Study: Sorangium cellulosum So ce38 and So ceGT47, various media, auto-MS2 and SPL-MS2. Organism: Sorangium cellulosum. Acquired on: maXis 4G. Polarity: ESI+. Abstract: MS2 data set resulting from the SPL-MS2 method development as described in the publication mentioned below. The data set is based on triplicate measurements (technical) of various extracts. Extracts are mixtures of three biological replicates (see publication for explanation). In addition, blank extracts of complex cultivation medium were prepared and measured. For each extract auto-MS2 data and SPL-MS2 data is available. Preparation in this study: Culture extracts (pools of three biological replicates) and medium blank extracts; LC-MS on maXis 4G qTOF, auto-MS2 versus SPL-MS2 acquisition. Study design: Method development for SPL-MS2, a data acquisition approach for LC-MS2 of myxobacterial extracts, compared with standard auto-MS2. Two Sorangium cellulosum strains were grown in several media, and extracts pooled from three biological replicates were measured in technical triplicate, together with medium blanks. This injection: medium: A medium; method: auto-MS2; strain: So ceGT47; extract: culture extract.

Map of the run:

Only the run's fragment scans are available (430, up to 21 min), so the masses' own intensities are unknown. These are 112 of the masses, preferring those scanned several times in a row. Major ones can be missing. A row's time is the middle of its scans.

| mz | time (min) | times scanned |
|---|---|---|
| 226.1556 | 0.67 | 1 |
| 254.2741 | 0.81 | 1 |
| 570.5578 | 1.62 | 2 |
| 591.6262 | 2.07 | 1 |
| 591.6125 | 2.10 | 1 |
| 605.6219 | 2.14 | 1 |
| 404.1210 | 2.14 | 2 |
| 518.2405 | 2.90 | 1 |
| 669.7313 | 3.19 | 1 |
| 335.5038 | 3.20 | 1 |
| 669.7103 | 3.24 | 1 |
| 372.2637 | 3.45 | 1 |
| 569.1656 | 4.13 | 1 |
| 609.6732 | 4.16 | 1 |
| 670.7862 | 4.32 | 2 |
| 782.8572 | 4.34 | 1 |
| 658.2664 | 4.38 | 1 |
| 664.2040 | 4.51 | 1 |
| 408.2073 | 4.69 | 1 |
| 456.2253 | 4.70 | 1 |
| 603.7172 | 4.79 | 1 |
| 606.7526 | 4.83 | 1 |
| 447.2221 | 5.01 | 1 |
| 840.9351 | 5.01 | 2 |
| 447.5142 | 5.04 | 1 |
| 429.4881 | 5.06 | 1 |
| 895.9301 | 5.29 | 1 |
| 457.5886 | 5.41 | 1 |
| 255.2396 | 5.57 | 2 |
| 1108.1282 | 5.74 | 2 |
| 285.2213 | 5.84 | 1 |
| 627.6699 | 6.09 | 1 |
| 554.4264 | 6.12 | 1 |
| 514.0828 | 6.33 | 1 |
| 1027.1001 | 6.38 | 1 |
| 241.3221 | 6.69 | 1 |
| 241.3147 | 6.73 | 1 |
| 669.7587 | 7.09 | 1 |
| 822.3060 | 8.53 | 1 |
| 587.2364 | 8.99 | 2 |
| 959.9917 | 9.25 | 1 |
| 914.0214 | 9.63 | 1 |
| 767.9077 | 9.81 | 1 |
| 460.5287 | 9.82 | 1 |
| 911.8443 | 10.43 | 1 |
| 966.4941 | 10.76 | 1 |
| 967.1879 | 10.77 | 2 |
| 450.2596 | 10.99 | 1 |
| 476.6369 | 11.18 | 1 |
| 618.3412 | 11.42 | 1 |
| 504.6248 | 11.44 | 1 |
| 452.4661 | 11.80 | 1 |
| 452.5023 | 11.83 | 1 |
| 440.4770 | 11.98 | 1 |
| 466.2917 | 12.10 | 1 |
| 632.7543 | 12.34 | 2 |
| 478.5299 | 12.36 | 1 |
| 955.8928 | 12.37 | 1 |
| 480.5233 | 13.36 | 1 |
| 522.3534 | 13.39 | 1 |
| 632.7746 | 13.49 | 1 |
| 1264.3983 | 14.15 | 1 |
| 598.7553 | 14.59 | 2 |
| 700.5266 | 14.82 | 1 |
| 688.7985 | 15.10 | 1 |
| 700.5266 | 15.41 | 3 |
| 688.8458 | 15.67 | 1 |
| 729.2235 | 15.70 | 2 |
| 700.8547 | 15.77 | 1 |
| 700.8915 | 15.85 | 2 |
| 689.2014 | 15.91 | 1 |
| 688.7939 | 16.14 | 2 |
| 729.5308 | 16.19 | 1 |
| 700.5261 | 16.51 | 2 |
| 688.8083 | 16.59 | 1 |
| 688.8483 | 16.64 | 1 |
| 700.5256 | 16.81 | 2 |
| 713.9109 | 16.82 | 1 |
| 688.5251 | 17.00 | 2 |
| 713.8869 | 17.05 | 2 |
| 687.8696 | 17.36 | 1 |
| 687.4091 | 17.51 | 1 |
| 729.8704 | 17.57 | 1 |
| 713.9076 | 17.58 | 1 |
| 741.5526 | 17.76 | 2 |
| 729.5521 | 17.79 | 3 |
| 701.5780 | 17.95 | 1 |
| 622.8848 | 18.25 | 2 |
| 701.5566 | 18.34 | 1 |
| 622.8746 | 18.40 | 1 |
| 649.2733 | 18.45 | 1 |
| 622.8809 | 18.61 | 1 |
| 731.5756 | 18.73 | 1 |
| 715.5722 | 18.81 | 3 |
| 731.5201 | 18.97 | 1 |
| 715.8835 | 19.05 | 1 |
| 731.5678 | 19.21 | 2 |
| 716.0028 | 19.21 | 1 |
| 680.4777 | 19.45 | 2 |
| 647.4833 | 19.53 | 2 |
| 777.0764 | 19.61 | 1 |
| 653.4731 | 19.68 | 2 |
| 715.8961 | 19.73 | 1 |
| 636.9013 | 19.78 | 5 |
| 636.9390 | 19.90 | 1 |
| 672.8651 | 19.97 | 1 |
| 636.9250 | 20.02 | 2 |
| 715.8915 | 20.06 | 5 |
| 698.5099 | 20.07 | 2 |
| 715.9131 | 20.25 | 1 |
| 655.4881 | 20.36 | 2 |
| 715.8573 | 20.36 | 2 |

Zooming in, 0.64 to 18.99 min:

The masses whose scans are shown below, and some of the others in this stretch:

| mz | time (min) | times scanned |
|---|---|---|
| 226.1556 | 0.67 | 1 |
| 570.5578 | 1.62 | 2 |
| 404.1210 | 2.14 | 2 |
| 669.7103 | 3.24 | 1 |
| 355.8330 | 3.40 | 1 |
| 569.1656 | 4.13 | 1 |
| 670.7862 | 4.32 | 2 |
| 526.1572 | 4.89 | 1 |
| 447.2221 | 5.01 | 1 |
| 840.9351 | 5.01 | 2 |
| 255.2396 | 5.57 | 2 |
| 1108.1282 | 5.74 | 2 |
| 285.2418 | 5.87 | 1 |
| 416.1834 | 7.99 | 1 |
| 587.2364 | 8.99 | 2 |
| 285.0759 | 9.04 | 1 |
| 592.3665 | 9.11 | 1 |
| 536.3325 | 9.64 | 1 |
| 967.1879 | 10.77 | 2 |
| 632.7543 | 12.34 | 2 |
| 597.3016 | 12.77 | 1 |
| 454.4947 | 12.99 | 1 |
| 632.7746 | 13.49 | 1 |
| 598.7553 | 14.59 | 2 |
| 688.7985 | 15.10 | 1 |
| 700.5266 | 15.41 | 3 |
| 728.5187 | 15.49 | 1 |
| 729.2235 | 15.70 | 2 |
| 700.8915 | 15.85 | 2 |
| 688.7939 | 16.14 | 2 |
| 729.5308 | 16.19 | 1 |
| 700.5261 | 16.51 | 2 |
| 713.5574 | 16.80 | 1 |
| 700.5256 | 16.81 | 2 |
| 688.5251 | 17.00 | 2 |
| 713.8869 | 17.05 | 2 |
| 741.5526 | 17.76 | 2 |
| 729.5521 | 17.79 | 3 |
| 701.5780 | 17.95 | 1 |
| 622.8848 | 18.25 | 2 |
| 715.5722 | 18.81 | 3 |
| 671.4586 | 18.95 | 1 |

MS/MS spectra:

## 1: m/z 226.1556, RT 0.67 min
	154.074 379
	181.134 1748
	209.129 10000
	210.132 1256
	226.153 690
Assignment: Ion C11H20N3O2+, likely [M+H]+ of C11H19N3O2; structure open. This scan alone may not settle the call.
Structure candidates for C11H19N3O2 [M+H]+, most likely first: 0.29 NCCCCC1NC(=O)C2CCCN2C1=O | 0.71 other
Peaks: 181.134 C10H17N2O+ | 209.129 C11H17N2O2+ | 226.153 precursor

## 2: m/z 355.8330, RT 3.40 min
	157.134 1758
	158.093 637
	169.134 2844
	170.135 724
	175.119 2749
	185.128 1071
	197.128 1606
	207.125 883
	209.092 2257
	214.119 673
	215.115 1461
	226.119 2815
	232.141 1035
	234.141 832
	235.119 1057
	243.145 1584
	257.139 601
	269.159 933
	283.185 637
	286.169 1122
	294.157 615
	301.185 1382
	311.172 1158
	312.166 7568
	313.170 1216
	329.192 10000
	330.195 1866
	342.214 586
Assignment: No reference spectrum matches. No confident formula.

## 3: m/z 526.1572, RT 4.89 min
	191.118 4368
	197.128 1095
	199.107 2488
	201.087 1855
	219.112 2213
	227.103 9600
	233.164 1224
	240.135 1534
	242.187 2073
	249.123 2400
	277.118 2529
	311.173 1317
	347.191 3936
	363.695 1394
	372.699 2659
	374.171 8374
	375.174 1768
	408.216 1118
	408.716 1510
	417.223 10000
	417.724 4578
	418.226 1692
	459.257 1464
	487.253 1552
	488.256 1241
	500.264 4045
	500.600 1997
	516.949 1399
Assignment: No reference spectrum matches. Candidate ion formulas, none certain: C25H33KN3O3S2+, score 0.56. The first would be C25H33N3O3S2 as [M+K]+. Assuming C25H33KN3O3S2+: assigned ions: 417.223 C23H33N2O3S+, 242.187 C12H24N3O2+, 233.164 C14H21N2O+, 219.112 C12H15N2O2+, 199.107 C9H15N2O3+, 197.128 C10H17N2O2+, 191.118 C11H15N2O+.

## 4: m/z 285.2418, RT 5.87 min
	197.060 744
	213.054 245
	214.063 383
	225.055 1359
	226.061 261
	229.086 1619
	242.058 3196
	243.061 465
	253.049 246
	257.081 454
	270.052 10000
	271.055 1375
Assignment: Ion formula probably C17H33O3+.

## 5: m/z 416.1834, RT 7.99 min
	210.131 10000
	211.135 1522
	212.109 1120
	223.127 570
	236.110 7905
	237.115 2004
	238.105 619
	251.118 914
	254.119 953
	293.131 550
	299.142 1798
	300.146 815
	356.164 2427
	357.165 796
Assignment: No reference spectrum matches. Candidate ion formulas, none certain: C18H30N3O6S+, score 0.16. Neutral losses: C2H4O2 to 356.164.

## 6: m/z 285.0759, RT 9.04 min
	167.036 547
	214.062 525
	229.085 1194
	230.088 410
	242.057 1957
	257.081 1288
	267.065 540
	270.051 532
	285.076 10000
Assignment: [M+H]+ of C16H12O5; best candidate, uncertain: Prunetin, COc1cc(O)c2c(=O)c(-c3ccc(O)cc3)coc2c1. Likely class: Isoflavonoids.
Structure candidates for C16H12O5 [M+H]+, most likely first: 0.53 Prunetin, COc1cc(O)c2c(=O)c(-c3ccc(O)cc3)coc2c1 | 0.03 4,5-dihydroxy-7-methoxy-3-phenylchromen-2-one, COc1cc(O)c2c(O)c(-c3ccccc3)c(=O)oc2c1 | 0.44 other
Peaks: 214.062 C13H10O3+• | 229.085 C14H13O3+ | 242.057 C14H10O4+• | 257.081 C15H13O4+ | 267.065 C16H11O4+ | 270.051 C15H10O5+• | 285.076 precursor

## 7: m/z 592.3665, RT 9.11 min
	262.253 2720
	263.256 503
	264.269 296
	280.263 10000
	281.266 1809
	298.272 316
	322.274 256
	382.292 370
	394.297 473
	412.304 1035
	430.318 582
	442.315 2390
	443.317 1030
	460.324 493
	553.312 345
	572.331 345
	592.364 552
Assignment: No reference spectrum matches. Candidate ion formulas, none certain: C29H54NO11+, score 0.48. Neutral losses: C6H12O6 to 412.304.

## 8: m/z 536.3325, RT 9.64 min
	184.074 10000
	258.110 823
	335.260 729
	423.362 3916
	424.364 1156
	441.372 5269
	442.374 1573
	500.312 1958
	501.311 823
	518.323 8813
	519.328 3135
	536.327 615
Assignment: Ion formula probably C26H51NO8P+. Likely class: Glycerophospholipids.
Peaks: 184.074 C5H15NO4P+ | 258.110 C8H21NO6P+ | 335.260 C21H35O3+ | 500.312 C26H47NO6P+ | 518.323 C26H49NO7P+

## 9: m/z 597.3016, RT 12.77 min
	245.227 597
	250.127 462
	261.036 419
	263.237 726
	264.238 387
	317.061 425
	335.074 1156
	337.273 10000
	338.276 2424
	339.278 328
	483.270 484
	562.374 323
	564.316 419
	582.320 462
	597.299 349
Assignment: Tentatively the lipid LPI 18:2 (C27H49O12P, [M+H]+).
Peaks: 245.227 C18H29+ | 261.036 C6H14O9P+ | 263.237 C18H31O+ | 335.074 C9H20O11P+ | 337.273 C21H37O3+ | 483.270 C22H44O9P+ | 597.299 precursor

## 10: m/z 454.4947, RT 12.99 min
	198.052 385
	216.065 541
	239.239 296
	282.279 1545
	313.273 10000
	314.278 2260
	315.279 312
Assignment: Ion formula probably C30H64NO+. Much of the strong signal is not assigned to this ion.

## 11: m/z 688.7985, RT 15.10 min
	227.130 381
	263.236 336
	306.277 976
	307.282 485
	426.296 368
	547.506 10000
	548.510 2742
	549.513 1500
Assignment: Likely inorganic or metal-containing ion.

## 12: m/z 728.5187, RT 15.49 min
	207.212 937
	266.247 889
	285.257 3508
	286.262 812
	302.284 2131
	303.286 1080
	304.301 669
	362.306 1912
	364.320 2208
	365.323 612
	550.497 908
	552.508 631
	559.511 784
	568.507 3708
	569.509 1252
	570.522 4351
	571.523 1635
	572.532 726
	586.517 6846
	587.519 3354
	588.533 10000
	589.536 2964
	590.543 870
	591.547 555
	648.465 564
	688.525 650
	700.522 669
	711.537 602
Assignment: Ion formula probably C40H75NO8P+.
Peaks: 207.212 C15H27+ | 266.247 C17H32NO+ | 285.257 C21H33+ | 302.284 C21H36N+ | 304.301 C21H38N+ | 362.306 C23H40NO2+ | 364.320 C23H42NO2+ | 559.511 C37H67O3+ | 568.507 C38H66NO2+ | 586.517 C38H68NO3+ | 588.533 C38H70NO3+ | 648.465 C34H67NO8P+

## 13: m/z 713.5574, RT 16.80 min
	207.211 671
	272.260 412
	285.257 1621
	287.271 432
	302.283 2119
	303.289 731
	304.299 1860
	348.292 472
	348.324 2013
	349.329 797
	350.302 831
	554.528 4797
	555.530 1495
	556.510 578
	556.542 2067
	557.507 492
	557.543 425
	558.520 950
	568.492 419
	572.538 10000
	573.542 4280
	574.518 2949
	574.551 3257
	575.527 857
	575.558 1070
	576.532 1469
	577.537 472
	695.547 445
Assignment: Ion C40H78N2O6P+, likely [M+H]+ of C40H77N2O6P; structure open. Likely class: Organic phosphoric acids and derivatives.
Peaks: 207.211 C15H27+ | 272.260 C16H34NO2+ | 285.257 C21H33+ | 287.271 C16H35N2O2+ | 302.283 C21H36N+ | 303.289 C18H39O3+ | 304.299 C21H38N+ | 348.292 C22H38NO2+ | 348.324 C23H42NO+ | 554.528 C38H68NO+ | 556.510 C37H66NO2+ | 572.538 C38H70NO2+ | 574.518 C37H68NO3+ | 576.532 C37H70NO3+ | 695.547 C40H76N2O5P+

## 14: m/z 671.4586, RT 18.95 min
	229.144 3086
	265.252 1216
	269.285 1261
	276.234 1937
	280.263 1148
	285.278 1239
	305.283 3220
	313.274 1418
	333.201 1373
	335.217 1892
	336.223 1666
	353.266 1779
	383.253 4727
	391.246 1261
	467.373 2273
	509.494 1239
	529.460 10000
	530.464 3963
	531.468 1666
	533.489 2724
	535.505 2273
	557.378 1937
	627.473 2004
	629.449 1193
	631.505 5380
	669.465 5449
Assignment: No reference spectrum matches. No confident formula. Neutral losses: C2H2O to 629.449, CO2 to 627.473.

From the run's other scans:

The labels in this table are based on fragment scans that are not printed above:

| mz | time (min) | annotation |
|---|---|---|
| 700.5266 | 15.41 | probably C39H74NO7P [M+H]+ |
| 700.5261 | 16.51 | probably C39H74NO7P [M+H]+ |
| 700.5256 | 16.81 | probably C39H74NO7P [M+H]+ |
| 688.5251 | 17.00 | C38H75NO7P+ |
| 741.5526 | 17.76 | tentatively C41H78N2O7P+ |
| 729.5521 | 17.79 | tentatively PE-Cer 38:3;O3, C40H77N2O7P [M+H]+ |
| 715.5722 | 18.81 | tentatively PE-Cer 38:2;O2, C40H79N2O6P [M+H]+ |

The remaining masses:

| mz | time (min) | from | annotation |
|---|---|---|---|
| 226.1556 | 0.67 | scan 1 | probably C11H19N3O2 [M+H]+ |
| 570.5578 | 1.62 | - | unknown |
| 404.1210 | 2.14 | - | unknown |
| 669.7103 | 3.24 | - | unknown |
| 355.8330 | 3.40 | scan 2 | unknown |
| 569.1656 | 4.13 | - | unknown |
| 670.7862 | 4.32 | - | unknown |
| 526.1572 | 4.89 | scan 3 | unknown |
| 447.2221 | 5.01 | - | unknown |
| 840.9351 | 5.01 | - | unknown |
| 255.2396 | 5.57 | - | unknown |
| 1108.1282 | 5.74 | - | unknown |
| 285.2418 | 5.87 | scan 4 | tentatively C17H33O3+ |
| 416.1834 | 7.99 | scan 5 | unknown |
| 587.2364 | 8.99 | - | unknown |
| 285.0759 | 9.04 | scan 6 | tentatively Prunetin, C16H12O5 [M+H]+ |
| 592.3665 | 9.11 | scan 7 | unknown |
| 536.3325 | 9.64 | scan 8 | tentatively C26H51NO8P+ |
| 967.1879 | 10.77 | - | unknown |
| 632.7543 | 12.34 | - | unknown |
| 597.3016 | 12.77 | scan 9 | tentatively LPI 18:2, C27H49O12P [M+H]+ |
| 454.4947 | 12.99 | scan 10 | tentatively C30H64NO+ (the spectrum may be mixed) |
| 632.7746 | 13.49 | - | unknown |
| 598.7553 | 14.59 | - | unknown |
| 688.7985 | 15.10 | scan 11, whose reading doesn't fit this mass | unknown |
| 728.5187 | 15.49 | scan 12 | tentatively C40H75NO8P+ |
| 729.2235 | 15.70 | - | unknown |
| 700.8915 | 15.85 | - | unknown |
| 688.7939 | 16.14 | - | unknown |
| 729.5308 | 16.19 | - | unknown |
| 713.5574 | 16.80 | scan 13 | probably C40H77N2O6P [M+H]+ |
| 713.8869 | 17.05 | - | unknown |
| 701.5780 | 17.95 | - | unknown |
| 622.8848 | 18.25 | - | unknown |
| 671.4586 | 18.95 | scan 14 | unknown |